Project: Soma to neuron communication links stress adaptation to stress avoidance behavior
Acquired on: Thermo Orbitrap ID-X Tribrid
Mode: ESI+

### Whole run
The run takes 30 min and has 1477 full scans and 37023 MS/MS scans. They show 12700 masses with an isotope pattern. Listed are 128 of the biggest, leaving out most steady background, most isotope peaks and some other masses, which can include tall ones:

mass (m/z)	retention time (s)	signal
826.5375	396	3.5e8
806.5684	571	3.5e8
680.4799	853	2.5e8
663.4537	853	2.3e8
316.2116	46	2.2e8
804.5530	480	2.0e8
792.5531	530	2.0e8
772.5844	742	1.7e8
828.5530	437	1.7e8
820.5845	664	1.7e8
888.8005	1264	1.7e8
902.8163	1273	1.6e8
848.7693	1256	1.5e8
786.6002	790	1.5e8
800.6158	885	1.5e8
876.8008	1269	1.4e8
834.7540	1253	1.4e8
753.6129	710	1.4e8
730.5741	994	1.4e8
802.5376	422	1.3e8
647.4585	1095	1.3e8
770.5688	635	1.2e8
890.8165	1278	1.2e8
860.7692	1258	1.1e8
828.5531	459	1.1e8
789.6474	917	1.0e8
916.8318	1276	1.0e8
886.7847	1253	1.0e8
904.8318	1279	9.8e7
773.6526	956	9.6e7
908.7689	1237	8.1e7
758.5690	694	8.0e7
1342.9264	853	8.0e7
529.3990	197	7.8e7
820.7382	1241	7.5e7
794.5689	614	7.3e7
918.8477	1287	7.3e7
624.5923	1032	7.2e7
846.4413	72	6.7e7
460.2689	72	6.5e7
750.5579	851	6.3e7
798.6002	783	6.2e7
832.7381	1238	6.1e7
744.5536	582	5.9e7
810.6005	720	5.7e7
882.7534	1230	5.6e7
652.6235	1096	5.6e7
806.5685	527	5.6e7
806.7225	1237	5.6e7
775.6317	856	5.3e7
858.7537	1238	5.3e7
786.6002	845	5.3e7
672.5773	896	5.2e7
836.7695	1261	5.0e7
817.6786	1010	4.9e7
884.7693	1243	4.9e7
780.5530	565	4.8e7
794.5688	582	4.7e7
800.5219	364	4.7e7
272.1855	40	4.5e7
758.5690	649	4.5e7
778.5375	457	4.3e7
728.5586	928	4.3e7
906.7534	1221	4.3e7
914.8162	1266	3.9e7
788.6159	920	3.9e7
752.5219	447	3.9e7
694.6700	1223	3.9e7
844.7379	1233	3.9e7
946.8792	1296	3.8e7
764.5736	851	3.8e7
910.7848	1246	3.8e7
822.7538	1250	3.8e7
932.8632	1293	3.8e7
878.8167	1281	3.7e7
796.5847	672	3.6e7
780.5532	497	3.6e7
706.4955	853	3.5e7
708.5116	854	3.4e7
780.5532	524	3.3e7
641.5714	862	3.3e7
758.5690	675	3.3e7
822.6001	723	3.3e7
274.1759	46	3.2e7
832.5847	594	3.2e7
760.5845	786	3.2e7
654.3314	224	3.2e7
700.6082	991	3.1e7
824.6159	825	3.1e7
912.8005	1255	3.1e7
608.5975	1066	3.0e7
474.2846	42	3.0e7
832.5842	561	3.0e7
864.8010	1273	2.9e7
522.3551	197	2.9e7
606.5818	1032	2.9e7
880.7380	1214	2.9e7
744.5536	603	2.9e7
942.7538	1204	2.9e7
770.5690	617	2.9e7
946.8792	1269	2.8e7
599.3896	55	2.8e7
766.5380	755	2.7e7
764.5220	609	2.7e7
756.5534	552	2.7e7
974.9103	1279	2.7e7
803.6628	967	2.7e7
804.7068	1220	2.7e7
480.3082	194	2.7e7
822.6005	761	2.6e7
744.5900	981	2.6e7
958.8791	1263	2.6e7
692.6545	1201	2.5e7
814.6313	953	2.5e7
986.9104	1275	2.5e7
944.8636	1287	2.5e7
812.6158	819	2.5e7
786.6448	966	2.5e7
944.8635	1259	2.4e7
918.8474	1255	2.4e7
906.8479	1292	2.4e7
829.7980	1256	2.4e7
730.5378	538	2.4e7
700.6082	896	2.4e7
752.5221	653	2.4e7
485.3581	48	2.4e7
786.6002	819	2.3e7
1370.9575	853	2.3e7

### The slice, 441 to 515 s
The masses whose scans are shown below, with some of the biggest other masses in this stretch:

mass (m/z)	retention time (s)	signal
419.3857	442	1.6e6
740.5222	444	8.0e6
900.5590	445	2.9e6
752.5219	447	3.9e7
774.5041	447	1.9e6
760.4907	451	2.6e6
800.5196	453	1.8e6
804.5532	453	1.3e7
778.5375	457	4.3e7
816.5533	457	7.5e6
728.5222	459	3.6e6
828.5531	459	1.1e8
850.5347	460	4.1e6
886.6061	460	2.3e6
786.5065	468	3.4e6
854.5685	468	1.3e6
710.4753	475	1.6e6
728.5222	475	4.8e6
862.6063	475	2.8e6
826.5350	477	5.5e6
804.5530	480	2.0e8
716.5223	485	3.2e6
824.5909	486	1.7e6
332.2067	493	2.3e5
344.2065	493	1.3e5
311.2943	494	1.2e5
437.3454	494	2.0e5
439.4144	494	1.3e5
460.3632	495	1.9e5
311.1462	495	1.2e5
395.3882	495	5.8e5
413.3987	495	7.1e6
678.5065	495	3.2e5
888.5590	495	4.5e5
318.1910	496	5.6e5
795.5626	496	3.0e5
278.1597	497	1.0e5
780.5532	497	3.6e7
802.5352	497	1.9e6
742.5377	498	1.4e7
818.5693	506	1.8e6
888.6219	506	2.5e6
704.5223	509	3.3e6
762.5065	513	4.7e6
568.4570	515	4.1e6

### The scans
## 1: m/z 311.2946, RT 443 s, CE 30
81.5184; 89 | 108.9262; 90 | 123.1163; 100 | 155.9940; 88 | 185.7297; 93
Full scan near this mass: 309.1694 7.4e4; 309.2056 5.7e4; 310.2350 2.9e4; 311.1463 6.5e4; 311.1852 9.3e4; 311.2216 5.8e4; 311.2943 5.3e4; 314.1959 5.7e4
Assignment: Best ion formula, uncertain: C20H39O2+. Much of the strong signal is not assigned to this ion. The spectrum may be mixed.

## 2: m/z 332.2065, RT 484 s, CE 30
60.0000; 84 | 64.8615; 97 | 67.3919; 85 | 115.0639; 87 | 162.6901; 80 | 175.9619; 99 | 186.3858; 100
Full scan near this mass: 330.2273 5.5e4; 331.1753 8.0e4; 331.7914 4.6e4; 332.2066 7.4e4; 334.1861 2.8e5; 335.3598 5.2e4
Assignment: Best ion formula, uncertain: C16H30NO6+. This scan alone may not settle the call. Much of the strong signal is not assigned to this ion.

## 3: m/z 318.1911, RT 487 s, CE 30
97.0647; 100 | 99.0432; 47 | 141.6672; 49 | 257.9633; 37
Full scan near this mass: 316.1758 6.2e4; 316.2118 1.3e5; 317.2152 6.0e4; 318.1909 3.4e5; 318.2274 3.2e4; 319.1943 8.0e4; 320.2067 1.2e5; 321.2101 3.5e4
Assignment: Best ion formula, uncertain: C15H28NO6+.
Peaks:
97.0647 C6H9O+
99.0432 C5H7O2+

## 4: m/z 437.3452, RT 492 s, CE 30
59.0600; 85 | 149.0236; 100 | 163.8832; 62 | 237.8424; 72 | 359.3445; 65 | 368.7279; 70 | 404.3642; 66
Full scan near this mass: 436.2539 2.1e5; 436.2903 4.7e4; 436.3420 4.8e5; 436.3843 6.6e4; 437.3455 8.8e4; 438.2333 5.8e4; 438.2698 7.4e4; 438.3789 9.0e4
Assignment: Ion formula C26H46NO4+; adduct and structure open. What was isolated is the M+1 isotope of that ion.

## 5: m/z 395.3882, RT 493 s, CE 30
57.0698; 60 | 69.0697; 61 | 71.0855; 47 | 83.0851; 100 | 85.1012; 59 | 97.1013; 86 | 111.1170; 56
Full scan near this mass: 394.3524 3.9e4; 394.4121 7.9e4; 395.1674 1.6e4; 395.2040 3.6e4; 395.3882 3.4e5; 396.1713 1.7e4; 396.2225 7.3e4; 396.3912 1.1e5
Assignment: Ion formula C26H51O2+; adduct and structure open.
Peaks:
57.0698 C4H9+
69.0697 C5H9+
71.0855 C5H11+
83.0851 C6H11+
85.1012 C6H13+
97.1013 C7H13+
111.1170 C8H15+

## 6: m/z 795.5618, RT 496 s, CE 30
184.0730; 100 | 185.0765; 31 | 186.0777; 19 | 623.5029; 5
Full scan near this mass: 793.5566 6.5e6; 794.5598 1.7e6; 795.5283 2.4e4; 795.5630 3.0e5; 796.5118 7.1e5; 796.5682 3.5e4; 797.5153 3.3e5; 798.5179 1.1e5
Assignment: A weak lead: PC 36:6, C44H76NO8P, [M+NH4]+. This ion alone may not settle the call.
Peaks:
184.0730 C5H15NO4P+
623.5029 C41H67O4+

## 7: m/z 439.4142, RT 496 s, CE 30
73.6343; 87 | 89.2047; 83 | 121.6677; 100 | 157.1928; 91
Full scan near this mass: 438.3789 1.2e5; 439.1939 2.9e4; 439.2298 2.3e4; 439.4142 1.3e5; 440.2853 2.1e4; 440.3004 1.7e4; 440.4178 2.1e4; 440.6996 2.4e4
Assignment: Best ion formula, uncertain: C28H55O3+. This ion alone may not settle the call. Much of the strong signal is not assigned to this ion.

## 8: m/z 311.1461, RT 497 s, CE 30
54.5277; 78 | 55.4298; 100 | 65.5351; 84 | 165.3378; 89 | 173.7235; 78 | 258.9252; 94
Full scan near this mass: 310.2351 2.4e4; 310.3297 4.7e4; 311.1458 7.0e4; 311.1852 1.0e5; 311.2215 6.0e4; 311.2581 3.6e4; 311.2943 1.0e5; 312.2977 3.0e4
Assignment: Best ion formula, uncertain: C14H24NaO6+. This ion alone may not settle the call. Much of the strong signal is not assigned to this ion. The spectrum may be mixed.

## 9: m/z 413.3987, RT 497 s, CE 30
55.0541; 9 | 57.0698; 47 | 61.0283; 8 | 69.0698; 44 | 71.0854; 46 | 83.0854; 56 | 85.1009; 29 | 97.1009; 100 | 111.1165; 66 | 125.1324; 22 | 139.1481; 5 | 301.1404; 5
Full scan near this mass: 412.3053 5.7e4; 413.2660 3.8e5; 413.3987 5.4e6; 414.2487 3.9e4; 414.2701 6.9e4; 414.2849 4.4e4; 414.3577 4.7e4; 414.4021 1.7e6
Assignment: Likely formula C26H52O3 ([M+H]+, ion C26H53O3+).
Peaks:
55.0541 C4H7+
57.0698 C4H9+
61.0283 C2H5O2+
69.0698 C5H9+
71.0854 C5H11+
83.0854 C6H11+
85.1009 C6H13+
97.1009 C7H13+
111.1165 C8H15+
125.1324 C9H17+
139.1481 C10H19+

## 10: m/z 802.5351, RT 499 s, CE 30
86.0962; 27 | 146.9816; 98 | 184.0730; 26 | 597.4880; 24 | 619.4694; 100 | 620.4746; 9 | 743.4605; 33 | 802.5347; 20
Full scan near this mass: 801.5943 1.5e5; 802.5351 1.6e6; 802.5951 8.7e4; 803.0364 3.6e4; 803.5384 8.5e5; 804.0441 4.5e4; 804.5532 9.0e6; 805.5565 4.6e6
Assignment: Likely formula C44H78NO8P ([M+Na]+, ion C44H78NNaO8P+). Class: Glycerophospholipids.
Peaks:
86.0962 C5H12N+
146.9816 C2H5NaO4P+
597.4880 C39H65O4+
743.4605 C41H69NaO8P+ (C3H9N lost)
802.5347 C44H78NNaO8P+ (precursor)

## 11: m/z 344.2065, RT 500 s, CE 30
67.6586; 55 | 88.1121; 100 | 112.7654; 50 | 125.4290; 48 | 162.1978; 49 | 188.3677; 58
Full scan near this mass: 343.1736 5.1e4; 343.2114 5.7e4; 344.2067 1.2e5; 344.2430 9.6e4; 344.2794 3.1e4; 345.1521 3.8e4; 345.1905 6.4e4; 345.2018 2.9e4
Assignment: Best ion formula, uncertain: C17H30NO6+. This ion alone may not settle the call. Much of the strong signal is not assigned to this ion. The spectrum may be mixed.

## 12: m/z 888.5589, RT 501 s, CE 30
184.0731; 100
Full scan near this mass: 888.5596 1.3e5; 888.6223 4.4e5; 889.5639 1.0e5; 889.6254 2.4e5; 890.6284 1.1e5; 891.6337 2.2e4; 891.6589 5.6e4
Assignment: Best ion formula, uncertain: C46H83NO13P+. This scan alone may not settle the call. The spectrum may be mixed.
Peaks:
184.0731 C5H15NO4P+

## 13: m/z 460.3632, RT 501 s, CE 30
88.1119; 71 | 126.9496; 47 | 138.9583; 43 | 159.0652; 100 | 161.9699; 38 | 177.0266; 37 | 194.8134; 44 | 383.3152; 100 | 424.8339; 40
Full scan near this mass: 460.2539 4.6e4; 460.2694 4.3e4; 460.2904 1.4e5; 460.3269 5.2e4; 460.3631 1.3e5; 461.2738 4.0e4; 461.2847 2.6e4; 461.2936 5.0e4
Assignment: Best ion formula, uncertain: C25H50NO6+. The spectrum may be mixed.
Peaks:
159.0652 C7H11O4+
383.3152 C23H43O4+ (C2H7NO2 lost)

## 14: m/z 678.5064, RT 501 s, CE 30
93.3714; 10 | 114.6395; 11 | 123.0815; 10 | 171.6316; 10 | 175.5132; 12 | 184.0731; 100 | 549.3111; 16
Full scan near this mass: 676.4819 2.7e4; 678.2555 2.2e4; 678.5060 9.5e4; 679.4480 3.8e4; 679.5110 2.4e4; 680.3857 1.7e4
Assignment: Probably PC 28:0, C36H72NO8P, as [M+H]+.
Peaks:
184.0731 C5H15NO4P+

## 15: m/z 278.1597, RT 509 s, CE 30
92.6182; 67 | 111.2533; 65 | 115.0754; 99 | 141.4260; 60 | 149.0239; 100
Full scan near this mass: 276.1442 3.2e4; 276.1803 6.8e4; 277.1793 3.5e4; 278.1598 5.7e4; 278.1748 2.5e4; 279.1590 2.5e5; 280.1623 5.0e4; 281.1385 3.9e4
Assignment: Best ion formula, uncertain: C12H24NO6+. This ion alone may not settle the call.
Peaks:
115.0754 C6H11O2+ (C6H13NO4 lost)
149.0239 C8H5O3+

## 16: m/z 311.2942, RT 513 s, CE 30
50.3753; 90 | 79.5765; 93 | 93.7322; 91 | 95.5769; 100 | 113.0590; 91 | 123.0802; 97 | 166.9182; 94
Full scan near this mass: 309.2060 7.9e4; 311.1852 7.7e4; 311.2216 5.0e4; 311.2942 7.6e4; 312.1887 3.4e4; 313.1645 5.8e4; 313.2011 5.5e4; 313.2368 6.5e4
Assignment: Ion formula C20H39O2+; adduct and structure open. May be an in-source fragment. Much of the strong signal is not assigned to this ion. The spectrum may be mixed.

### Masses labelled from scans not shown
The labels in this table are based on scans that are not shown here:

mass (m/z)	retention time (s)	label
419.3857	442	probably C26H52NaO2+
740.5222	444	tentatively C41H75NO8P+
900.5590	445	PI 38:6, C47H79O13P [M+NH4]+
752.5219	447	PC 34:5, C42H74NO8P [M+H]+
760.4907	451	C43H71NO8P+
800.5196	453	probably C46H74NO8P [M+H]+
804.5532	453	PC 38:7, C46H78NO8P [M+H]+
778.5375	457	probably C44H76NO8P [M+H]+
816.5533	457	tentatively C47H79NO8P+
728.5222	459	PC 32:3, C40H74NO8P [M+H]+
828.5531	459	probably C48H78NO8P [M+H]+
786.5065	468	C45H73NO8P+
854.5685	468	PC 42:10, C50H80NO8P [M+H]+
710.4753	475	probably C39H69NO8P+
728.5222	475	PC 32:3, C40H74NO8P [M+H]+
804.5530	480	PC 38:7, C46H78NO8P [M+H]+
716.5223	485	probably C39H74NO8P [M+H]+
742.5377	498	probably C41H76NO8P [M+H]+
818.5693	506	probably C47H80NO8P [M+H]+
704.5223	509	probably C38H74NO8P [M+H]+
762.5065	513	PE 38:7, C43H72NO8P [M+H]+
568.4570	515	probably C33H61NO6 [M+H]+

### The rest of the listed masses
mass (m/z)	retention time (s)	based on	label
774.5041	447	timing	probably [M+Na]+ of the molecule that gives 752.5219 (PC 34:5)
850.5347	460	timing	probably [M+Na]+ of the molecule that gives 828.5531 (C48H78NO8P)
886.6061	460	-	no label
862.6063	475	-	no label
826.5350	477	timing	probably [M+Na]+ of the molecule that gives 804.5530 (PC 38:7)
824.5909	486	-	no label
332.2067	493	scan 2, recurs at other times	tentatively C16H30NO6+ (the spectrum may be mixed) (perhaps background, or a peak's tail)
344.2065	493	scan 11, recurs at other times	tentatively C17H30NO6+ (the spectrum may be mixed) (perhaps background, or a peak's tail)
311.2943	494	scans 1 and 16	tentatively C20H39O2+ (the spectrum may be mixed)
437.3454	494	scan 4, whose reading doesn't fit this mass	no label
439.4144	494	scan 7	tentatively C28H55O3+ (the spectrum may be mixed)
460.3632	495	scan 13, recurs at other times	tentatively C25H50NO6+ (the spectrum may be mixed) (perhaps background, or a peak's tail)
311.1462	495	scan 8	tentatively C14H24NaO6+ (the spectrum may be mixed)
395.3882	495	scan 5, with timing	probably [M+H-H2O]+ of the molecule that gives 413.3987 (C26H52O3)
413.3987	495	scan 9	probably C26H52O3 [M+H]+
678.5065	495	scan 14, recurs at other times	likely PC 28:0, C36H72NO8P [M+H]+ (perhaps background, or a peak's tail)
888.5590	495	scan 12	tentatively C46H83NO13P+ (the spectrum may be mixed)
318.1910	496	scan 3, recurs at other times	tentatively C15H28NO6+ (perhaps background, or a peak's tail)
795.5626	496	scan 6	tentatively PC 36:6, C44H76NO8P [M+NH4]+
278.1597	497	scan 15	tentatively C12H24NO6+
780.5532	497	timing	probably [M+H]+ of the molecule that gives 802.5352 (C44H78NO8P)
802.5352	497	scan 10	probably C44H78NO8P [M+Na]+
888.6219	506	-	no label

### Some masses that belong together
- At 447 s, 2 masses probably come from one molecule, PC 34:5 (C42H74NO8P): 752.5219 [M+H]+ and 774.5041 [M+Na]+.
- At 459 s, 2 masses probably come from one molecule, C48H78NO8P: 828.5531 [M+H]+ and 850.5347 [M+Na]+.
- At 480 s, 2 masses probably come from one molecule, PC 38:7 (C46H78NO8P): 804.5530 [M+H]+ and 826.5350 [M+Na]+.
- At 495 s, 2 masses probably come from one molecule, C26H52O3: 413.3987 [M+H]+ and 395.3882 [M+H-H2O]+.
- At 497 s, 2 masses probably come from one molecule, C44H78NO8P: 802.5352 [M+Na]+ and 780.5532 [M+H]+.